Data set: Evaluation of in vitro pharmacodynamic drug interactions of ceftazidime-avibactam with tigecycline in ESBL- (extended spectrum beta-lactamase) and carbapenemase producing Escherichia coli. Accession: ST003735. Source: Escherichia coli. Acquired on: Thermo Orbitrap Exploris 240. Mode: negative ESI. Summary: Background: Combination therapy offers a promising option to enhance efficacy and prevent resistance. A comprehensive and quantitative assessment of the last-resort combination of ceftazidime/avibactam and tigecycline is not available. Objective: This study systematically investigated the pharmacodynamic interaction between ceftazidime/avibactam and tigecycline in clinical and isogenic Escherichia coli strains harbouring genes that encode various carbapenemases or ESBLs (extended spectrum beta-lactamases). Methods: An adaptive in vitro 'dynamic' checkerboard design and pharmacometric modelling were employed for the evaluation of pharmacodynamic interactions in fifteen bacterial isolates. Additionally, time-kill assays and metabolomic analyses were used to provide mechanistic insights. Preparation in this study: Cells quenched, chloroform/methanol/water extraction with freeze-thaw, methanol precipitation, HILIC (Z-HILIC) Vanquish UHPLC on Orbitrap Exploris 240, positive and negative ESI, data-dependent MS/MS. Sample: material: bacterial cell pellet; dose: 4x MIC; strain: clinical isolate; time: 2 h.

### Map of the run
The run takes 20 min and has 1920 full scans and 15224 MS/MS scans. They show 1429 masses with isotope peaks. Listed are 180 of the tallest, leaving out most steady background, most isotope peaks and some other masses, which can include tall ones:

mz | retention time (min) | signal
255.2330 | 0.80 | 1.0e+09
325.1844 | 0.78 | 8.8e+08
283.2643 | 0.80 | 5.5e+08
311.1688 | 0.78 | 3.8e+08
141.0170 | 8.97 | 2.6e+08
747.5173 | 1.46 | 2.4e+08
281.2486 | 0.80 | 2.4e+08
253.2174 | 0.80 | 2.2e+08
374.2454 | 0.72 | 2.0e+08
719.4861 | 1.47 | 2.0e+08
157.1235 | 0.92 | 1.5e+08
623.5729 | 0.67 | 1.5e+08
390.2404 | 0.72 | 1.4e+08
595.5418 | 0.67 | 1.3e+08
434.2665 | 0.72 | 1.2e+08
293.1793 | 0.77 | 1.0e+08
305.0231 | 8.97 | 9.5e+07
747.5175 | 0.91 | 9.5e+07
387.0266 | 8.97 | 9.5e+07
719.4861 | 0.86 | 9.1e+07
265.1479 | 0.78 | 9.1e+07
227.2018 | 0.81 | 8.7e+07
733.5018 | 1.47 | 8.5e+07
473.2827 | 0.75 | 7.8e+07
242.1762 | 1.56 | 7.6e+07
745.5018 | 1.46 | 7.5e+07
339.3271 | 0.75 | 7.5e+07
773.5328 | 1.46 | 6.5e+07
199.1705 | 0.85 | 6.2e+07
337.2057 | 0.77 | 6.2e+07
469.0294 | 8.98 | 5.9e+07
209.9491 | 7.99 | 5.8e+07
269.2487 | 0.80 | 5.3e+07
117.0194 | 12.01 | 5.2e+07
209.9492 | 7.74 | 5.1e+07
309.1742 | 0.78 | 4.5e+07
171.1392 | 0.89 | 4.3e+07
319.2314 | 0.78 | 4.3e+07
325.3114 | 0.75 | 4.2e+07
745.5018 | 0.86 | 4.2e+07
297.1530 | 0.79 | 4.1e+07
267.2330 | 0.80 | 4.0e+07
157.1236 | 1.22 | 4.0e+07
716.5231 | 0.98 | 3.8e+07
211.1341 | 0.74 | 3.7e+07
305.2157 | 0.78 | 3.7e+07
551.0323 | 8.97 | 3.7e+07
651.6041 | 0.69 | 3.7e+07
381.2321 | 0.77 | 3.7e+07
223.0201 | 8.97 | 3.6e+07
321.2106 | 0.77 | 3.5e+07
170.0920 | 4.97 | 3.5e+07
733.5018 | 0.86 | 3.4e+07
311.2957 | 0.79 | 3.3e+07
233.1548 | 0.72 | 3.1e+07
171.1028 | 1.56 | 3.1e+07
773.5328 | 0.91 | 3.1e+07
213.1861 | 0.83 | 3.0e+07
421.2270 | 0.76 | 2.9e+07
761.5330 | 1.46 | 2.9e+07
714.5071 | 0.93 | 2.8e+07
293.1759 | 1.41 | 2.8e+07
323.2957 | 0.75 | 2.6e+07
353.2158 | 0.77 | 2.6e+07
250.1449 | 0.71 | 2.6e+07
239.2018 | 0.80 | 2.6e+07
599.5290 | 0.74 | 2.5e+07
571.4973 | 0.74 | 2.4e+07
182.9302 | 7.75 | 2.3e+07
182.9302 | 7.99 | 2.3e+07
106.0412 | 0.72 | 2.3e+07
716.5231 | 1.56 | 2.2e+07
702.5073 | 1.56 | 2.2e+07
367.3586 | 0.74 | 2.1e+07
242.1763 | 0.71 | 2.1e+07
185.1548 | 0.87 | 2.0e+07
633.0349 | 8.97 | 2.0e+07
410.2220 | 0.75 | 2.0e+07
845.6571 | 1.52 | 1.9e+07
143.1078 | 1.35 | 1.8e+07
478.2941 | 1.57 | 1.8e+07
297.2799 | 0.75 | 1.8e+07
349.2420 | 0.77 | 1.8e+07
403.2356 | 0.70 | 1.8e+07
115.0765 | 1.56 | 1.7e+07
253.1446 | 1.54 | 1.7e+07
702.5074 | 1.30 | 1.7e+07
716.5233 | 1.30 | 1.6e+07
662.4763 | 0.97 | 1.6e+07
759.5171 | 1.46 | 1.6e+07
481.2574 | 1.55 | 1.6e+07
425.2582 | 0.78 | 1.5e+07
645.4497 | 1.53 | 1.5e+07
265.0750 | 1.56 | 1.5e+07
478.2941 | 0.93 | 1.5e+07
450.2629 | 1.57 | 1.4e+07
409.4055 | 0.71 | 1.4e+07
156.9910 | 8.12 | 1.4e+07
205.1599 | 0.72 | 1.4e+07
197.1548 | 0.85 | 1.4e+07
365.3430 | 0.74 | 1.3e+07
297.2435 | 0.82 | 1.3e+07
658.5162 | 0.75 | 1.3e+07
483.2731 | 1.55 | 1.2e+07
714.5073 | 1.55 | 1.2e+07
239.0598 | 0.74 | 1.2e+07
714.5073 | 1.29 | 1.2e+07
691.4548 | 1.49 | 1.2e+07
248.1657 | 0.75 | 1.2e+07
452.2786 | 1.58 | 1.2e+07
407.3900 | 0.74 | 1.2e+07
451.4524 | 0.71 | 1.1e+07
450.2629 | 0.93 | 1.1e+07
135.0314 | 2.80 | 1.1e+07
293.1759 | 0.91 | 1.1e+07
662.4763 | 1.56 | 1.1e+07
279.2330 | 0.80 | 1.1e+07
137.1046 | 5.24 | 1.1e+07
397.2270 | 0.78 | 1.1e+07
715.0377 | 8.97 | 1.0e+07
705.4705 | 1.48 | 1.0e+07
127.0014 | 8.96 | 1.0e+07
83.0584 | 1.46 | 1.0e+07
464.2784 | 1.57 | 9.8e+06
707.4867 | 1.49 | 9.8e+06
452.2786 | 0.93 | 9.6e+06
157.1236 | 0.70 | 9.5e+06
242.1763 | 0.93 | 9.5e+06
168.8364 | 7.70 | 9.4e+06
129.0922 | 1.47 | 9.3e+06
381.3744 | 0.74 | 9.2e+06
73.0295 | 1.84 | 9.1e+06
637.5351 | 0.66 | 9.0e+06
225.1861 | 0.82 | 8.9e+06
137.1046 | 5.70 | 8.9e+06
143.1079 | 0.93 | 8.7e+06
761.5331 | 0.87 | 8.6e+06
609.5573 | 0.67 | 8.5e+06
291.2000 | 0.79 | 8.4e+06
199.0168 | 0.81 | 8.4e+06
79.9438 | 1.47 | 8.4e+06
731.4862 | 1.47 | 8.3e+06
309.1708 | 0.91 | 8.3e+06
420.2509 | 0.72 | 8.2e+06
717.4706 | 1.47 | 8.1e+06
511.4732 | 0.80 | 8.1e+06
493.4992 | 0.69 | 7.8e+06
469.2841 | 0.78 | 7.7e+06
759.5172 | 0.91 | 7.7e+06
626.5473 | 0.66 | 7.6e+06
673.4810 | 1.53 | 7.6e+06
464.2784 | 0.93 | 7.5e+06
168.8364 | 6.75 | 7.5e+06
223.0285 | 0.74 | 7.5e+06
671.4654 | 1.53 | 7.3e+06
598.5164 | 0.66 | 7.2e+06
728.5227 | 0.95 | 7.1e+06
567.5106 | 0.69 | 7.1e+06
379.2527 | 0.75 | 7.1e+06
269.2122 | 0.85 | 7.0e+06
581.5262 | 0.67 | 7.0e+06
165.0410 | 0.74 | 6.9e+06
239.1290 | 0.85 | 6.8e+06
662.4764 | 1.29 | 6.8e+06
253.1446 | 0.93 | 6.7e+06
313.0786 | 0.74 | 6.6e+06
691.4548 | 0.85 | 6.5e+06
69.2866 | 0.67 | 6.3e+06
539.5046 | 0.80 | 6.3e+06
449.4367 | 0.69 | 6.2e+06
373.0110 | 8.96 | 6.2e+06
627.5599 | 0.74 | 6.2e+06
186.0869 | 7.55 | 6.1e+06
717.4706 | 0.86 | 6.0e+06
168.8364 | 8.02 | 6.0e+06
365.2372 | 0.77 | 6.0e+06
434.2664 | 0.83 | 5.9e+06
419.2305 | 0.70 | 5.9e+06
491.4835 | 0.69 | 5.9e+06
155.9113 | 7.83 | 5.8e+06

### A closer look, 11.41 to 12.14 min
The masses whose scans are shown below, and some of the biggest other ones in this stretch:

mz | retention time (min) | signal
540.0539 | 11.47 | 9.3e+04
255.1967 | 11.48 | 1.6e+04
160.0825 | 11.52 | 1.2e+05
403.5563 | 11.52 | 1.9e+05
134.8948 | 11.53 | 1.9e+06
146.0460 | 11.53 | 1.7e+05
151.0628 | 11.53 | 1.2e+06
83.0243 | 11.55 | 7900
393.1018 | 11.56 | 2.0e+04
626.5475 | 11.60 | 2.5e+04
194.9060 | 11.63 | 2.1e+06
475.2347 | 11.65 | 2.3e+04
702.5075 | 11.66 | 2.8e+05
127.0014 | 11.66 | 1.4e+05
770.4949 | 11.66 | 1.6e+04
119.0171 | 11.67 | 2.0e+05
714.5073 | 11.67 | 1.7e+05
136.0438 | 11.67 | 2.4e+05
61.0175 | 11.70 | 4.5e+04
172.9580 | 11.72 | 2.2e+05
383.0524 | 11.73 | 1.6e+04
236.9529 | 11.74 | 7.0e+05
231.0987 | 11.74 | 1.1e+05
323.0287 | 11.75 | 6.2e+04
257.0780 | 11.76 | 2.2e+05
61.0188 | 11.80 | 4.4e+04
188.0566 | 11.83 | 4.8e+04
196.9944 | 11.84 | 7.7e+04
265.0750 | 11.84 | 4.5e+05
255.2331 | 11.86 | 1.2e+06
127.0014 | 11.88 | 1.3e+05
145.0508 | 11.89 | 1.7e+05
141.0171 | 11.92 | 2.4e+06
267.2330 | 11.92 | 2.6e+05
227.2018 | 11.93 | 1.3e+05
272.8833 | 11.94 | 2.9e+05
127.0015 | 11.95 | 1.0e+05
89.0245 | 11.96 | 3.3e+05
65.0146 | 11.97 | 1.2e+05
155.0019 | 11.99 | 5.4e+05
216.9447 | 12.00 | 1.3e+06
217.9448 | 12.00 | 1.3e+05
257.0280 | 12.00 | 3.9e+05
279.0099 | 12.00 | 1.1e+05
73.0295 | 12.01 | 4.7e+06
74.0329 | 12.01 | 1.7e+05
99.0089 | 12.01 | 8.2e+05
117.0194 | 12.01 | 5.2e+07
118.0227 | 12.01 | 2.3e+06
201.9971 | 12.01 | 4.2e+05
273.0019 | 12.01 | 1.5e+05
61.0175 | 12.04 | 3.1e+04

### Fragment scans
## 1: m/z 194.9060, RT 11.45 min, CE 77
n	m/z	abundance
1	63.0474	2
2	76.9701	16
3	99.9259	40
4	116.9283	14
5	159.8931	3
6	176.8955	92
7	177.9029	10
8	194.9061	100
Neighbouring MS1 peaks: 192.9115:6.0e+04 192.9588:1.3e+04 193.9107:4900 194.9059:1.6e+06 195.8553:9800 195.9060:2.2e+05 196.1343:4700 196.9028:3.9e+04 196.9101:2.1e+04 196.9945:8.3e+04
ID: Likely inorganic or metal-containing ion.

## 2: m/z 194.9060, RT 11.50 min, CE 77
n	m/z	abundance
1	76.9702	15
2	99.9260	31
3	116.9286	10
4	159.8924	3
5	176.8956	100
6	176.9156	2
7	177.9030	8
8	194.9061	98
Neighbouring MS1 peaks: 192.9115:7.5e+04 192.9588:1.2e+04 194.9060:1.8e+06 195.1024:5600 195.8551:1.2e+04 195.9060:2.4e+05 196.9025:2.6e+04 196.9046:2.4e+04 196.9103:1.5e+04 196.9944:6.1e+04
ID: Likely inorganic or metal-containing ion.

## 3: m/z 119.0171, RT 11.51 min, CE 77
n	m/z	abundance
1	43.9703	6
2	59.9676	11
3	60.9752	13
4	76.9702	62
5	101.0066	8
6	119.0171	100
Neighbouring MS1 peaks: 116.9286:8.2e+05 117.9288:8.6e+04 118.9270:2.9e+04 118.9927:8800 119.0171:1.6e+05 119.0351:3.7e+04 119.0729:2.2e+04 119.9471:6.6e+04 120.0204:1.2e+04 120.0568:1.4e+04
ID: Tentative composition C4H7O2S-. Class: Sulfonyls.
Annotated peaks: 60.9752: CHOS- | 76.9702: CHO2S- | 101.0066: C4H5OS- | 119.0171: C4H7O2S- (precursor)

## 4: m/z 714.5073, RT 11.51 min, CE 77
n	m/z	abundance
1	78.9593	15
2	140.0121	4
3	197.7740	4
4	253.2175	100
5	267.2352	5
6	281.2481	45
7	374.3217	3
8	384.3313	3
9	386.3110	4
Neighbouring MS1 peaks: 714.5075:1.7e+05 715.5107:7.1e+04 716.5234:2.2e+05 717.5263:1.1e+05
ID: phosphatidylethanolamine; PE 16:1_18:1; C39H74NO8P; [M-H]-.
Annotated peaks: 78.9593: O3P- | 253.2175: C16H29O2- | 281.2481: C18H33O2-

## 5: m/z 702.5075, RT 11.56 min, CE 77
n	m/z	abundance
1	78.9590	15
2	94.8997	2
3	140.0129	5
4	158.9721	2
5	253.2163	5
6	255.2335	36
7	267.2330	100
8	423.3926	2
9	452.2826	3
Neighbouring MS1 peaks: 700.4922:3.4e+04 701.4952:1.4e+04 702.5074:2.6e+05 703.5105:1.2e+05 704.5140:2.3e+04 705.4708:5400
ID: phosphatidylethanolamine; PE 16:0_17:1; C38H74NO8P; [M-H]-. Chain lengths come from the fragments; sn-positions and double-bond positions are open.
Annotated peaks: 78.9590: O3P- | 253.2163: C16H29O2- | 255.2335: C16H31O2- | 267.2330: C17H31O2-

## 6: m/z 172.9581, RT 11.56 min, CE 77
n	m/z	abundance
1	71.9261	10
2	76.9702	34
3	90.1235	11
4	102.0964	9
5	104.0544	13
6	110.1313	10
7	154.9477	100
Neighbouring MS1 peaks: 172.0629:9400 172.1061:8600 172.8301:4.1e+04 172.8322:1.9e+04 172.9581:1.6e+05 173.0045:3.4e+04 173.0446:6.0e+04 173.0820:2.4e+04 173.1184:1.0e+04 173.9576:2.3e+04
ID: Tentative composition C2H5O5S2-. A better scan would help confirm this. The spectrum may be mixed.
Annotated peaks: 76.9702: CHO2S- | 154.9477: C2H3O4S2-

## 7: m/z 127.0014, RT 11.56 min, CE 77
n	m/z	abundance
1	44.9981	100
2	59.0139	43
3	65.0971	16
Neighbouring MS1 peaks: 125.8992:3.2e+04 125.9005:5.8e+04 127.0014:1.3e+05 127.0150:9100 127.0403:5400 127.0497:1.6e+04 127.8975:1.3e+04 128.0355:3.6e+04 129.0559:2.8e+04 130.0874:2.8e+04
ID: Probably not a sample metabolite as such: salt cluster ion, C3H4O4Na-.

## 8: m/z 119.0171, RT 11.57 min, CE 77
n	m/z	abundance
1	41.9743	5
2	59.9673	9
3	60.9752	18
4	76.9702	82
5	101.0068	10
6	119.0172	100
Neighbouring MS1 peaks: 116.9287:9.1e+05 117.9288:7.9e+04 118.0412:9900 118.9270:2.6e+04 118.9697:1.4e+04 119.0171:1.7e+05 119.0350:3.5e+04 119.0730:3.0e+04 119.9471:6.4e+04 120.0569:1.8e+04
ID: Tentative composition C4H7O2S-. Class: Sulfonyls.
Annotated peaks: 60.9752: CHOS- | 76.9702: CHO2S- | 101.0068: C4H5OS- | 119.0172: C4H7O2S- (precursor)

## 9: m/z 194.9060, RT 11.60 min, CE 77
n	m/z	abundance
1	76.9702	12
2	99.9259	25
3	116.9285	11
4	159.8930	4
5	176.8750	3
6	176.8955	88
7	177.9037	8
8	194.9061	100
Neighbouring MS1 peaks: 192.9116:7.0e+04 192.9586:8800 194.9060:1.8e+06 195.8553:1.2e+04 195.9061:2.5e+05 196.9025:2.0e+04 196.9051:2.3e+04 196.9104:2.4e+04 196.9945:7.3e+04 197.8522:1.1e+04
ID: Likely inorganic or metal-containing ion.

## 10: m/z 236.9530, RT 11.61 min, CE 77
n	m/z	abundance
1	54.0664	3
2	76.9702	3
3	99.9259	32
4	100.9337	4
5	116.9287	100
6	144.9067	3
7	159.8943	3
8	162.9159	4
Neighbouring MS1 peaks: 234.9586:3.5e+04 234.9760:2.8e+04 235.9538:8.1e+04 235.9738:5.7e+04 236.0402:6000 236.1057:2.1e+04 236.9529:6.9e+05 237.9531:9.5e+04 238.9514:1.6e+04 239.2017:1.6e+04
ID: Likely inorganic or metal-containing ion. A better scan would help confirm this.

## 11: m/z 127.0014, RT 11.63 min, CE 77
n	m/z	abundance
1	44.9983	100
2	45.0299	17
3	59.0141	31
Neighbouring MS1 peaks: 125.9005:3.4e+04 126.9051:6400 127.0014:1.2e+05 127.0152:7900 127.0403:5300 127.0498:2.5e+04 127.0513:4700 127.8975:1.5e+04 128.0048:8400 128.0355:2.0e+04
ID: Probably not a sample metabolite as such: salt cluster ion, C3H4O4Na-.

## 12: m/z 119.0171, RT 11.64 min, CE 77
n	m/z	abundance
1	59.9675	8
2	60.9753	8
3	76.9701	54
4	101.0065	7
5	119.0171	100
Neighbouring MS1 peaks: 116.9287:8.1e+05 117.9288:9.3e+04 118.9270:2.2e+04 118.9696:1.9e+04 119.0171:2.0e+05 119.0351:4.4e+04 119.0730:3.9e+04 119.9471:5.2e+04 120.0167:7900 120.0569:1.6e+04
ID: Tentative composition C4H7O2S-. Class: Sulfonyls.
Annotated peaks: 60.9753: CHOS- | 76.9701: CHO2S- | 101.0065: C4H5OS- | 119.0171: C4H7O2S- (precursor)

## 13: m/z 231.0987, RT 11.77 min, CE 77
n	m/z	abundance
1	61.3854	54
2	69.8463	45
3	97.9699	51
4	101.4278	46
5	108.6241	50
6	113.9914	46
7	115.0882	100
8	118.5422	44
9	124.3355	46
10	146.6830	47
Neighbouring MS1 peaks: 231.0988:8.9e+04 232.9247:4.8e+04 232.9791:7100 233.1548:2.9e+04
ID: Likely formula C9H16N2O5 ([M-H]-, ion C9H15N2O5-). Some main peaks are unassigned, so the spectrum may be mixed.

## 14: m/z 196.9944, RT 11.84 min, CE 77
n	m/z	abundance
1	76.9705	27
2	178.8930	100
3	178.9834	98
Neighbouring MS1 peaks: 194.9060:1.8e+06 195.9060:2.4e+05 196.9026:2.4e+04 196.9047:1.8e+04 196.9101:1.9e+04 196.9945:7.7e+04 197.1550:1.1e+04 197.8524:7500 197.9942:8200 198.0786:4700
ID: Likely inorganic or metal-containing ion. A better scan would help confirm this.

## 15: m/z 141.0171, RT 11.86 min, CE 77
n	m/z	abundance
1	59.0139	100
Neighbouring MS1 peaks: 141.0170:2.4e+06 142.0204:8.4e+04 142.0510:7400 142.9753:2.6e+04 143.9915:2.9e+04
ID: Tentative composition C4H6NaO4-. This ion alone may not settle the call.
Annotated peaks: 59.0139: C2H3O2-

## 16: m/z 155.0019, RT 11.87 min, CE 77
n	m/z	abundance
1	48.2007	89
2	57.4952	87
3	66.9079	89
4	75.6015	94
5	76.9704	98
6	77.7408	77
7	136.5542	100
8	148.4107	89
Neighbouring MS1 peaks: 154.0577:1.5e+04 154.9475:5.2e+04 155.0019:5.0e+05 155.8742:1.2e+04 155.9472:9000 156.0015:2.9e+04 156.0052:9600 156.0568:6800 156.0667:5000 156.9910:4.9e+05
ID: Ion formula C3H7O5S-; adduct and structure open. A better scan would help confirm this. Some main peaks are unassigned, so the spectrum may be mixed.

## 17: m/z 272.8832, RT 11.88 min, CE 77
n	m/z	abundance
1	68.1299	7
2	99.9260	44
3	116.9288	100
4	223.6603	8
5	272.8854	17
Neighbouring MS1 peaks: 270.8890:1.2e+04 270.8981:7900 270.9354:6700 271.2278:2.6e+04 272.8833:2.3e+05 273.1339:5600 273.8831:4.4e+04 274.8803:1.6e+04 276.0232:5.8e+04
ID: Likely inorganic or metal-containing ion. A better scan would help confirm this.

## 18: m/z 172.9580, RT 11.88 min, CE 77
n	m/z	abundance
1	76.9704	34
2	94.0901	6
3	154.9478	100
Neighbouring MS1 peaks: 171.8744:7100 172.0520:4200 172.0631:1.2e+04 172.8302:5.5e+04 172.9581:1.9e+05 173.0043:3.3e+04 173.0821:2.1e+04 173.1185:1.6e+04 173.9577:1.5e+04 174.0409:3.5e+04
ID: Tentative composition C2H5O5S2-.
Annotated peaks: 76.9704: CHO2S- | 154.9478: C2H3O4S2-

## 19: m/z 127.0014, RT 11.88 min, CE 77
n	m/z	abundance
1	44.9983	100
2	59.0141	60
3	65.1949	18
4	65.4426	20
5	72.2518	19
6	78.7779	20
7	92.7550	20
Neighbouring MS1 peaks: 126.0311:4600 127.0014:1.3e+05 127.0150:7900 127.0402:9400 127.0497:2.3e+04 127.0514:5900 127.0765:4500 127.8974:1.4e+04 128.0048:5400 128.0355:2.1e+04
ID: Probably not a sample metabolite as such: salt cluster ion, C3H4O4Na-.

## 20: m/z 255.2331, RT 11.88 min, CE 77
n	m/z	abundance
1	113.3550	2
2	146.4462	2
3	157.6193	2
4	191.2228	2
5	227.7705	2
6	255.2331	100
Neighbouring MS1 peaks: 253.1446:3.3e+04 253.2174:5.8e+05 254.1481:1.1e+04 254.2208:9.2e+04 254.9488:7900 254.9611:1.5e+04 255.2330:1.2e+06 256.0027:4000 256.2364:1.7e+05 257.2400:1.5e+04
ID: Ion formula C16H31O2-; adduct and structure open. A better scan would help confirm this.

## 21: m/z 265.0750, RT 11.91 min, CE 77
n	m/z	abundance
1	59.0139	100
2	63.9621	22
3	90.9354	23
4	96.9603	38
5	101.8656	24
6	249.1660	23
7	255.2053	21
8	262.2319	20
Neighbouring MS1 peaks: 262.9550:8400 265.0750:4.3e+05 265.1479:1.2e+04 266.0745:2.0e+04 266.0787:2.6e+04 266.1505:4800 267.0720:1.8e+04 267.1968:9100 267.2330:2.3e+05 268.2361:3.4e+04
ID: Likely formula C10H18O6S ([M-H]-, ion C10H17O6S-). A better scan would help confirm this.
Annotated peaks: 59.0139: C2H3O2- | 96.9603: HO4S-

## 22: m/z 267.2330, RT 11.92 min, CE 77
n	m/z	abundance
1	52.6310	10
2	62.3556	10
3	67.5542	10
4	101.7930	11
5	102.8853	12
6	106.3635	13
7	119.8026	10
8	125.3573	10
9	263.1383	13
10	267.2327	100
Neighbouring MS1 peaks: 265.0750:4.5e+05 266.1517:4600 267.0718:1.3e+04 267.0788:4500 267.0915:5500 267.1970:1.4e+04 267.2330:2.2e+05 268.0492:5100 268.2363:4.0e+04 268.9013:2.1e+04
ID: Tentative composition C17H31O2-. A better scan would help confirm this.

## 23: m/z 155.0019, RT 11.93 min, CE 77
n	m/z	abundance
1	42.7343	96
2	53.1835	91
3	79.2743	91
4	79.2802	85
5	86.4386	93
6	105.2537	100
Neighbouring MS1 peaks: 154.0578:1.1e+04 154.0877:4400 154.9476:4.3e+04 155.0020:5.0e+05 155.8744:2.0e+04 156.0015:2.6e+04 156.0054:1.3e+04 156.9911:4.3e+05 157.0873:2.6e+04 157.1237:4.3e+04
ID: Tentative composition C3H7O5S-. A better scan would help confirm this. Some main peaks are unassigned, so the spectrum may be mixed.

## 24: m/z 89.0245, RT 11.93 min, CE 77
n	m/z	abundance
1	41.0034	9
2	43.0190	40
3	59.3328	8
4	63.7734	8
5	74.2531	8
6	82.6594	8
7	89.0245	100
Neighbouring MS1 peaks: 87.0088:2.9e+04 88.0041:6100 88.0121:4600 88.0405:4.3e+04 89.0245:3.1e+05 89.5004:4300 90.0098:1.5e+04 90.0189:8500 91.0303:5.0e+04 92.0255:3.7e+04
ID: Ion formula C3H5O3-; adduct and structure open.
Annotated peaks: 41.0034: C2HO- | 43.0190: C2H3O- | 89.0245: C3H5O3- (precursor)

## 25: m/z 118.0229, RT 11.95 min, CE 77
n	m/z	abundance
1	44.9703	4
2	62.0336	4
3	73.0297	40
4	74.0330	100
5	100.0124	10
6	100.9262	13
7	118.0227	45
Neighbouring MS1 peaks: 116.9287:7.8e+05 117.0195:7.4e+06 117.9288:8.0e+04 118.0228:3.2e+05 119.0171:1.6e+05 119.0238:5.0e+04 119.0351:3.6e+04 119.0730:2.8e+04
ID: Ion formula C4H5O4-; adduct and structure open. What was isolated is the M+1 isotope of that ion.

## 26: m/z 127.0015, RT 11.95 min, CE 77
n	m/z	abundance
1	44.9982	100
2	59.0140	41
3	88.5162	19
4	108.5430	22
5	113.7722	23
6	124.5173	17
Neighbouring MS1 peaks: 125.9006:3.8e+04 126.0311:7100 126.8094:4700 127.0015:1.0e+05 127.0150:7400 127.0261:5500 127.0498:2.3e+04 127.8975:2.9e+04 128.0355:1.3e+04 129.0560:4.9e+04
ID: Probably not a sample metabolite as such: salt cluster ion, C3H4O4Na-.

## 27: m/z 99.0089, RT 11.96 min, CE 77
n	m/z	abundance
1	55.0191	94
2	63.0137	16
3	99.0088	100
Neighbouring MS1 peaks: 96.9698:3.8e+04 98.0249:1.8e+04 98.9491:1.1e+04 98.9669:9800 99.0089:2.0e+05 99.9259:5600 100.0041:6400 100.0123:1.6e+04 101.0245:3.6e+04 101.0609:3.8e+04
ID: Likely formula C4H4O3 ([M-H]-, ion C4H3O3-). A better scan would help confirm this.
Annotated peaks: 55.0191: C3H3O- | 99.0088: C4H3O3- (precursor)

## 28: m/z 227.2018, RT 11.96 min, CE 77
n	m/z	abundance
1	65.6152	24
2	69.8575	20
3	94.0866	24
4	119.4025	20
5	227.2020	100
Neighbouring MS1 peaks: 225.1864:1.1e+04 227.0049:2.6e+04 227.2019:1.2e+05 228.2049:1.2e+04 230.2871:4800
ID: Tentative composition C14H27O2-. A better scan would help confirm this.

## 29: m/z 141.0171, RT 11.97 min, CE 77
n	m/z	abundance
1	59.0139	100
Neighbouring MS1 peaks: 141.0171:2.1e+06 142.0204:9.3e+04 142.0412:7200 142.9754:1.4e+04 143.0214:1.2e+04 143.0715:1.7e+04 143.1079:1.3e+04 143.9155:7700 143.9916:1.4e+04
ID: Tentative composition C4H6NaO4-. This ion alone may not settle the call.
Annotated peaks: 59.0139: C2H3O2-

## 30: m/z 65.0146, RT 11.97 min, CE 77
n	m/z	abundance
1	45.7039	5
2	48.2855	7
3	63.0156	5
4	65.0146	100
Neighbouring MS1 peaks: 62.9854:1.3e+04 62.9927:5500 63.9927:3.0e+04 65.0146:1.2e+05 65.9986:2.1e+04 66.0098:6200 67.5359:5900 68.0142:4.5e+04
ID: Ion formula C3HN2-; adduct and structure open. A better scan would help confirm this.

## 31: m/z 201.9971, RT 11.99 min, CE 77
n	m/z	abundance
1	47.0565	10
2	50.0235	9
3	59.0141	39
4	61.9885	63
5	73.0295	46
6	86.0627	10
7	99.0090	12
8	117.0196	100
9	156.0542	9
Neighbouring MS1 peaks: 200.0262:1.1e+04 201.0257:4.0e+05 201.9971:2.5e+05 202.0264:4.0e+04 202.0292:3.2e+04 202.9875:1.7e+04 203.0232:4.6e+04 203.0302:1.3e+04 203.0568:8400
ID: Not annotated.

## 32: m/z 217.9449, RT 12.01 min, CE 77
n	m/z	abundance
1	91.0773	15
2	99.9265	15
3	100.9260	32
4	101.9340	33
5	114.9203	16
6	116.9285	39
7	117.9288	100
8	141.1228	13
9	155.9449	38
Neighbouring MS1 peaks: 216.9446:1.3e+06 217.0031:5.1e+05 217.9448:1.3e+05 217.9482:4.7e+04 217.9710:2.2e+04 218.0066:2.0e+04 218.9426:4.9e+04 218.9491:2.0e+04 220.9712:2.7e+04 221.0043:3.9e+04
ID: Likely inorganic or metal-containing ion.

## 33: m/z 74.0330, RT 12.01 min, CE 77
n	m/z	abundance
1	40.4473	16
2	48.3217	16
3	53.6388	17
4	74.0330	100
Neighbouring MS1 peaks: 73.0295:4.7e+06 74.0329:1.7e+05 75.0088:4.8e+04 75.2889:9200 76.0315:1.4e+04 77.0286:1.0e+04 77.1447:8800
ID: Tentative composition C3H5O2-. What was isolated is the M+1 isotope of that ion.

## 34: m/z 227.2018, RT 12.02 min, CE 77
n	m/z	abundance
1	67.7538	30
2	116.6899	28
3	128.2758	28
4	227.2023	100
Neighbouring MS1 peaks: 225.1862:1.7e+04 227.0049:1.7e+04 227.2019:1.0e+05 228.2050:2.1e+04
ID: Tentative composition C14H27O2-. A better scan would help confirm this.

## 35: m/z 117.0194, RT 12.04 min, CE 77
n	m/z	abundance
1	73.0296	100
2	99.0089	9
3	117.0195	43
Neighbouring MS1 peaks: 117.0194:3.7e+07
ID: Tentatively Succinic acid, O=C(O)CCC(=O)O or a related isomer (C4H6O4, [M-H]-).
Annotated peaks: 73.0296: C3H5O2- | 99.0089: C4H3O3- | 117.0195: C4H5O4- (precursor)
Possible structures for C4H6O4 [M-H]- (probability): Succinic acid, O=C(O)CCC(=O)O, p=44% | other, p=56%

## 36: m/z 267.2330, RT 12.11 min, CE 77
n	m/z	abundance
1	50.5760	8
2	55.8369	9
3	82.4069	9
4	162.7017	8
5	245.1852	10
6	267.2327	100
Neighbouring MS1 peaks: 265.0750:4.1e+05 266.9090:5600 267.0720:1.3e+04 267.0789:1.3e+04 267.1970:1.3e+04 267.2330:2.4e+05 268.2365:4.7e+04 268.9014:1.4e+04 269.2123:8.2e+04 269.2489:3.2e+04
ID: Ion formula C17H31O2-; adduct and structure open. A better scan would help confirm this.

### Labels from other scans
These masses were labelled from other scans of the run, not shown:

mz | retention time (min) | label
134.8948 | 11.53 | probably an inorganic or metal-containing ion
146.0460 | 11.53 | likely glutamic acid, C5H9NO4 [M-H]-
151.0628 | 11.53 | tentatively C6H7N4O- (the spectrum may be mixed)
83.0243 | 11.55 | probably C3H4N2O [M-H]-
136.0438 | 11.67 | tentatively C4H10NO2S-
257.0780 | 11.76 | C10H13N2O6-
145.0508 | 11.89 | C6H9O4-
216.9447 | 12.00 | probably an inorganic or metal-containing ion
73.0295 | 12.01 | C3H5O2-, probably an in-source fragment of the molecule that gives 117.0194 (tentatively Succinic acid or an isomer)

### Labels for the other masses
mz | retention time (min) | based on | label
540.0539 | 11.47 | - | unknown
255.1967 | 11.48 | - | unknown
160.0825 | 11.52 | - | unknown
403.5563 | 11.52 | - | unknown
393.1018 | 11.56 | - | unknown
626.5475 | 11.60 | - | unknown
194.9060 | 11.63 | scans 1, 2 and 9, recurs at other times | probably an inorganic or metal-containing ion (perhaps background, or a peak's tail)
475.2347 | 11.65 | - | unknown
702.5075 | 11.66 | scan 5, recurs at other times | PE 16:0_17:1, C38H74NO8P [M-H]- (perhaps background, or a peak's tail)
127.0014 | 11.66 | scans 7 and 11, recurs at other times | probably a salt cluster ion (perhaps background, or a peak's tail)
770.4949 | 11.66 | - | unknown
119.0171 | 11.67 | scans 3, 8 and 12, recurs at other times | tentatively C4H7O2S- (perhaps background, or a peak's tail)
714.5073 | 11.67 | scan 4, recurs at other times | PE 16:1_18:1, C39H74NO8P [M-H]- (perhaps background, or a peak's tail)
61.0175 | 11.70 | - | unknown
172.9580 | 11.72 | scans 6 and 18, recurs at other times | tentatively C2H5O5S2- (the spectrum may be mixed) (perhaps background, or a peak's tail)
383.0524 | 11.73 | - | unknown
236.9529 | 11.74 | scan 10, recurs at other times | probably an inorganic or metal-containing ion (perhaps background, or a peak's tail)
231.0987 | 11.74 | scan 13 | probably C9H16N2O5 [M-H]- (the spectrum may be mixed)
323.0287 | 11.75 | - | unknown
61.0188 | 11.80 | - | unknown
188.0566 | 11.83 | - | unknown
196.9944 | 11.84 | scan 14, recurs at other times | probably an inorganic or metal-containing ion (perhaps background, or a peak's tail)
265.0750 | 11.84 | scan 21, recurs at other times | probably C10H18O6S [M-H]- (perhaps background, or a peak's tail)
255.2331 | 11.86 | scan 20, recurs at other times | probably C16H31O2- (perhaps background, or a peak's tail)
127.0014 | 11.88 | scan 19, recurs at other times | probably a salt cluster ion (perhaps background, or a peak's tail)
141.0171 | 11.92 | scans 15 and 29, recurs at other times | tentatively C4H6NaO4- (perhaps background, or a peak's tail)
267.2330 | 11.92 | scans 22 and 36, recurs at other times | tentatively C17H31O2- (perhaps background, or a peak's tail)
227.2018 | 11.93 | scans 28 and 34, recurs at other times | tentatively C14H27O2- (perhaps background, or a peak's tail)
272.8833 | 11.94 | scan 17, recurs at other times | probably an inorganic or metal-containing ion (perhaps background, or a peak's tail)
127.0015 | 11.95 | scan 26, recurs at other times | probably a salt cluster ion (perhaps background, or a peak's tail)
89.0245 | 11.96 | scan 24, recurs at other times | C3H5O3- (perhaps background, or a peak's tail)
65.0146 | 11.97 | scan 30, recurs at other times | probably C3HN2- (perhaps background, or a peak's tail)
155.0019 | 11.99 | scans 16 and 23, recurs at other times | probably C3H7O5S- (the spectrum may be mixed) (perhaps background, or a peak's tail)
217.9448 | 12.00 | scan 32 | probably an inorganic or metal-containing ion
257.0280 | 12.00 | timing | probably [2M+Na-2H]- of the molecule that gives 117.0194 (tentatively Succinic acid or an isomer)
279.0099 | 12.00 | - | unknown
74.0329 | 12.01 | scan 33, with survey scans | probably an isotope peak of 73.0295
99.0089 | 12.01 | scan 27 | probably C4H4O3 [M-H]-
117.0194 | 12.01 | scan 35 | tentatively Succinic acid or an isomer, C4H6O4 [M-H]-
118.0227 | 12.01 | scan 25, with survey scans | probably an isotope peak of 117.0194
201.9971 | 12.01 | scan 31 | unknown
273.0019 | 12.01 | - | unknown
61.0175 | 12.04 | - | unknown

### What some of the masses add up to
- At 12.01 min, 3 masses probably come from one molecule, tentatively Succinic acid or an isomer (C4H6O4): 117.0194 [M-H]-, 257.0280 [2M+Na-2H]- and 73.0295 fragment.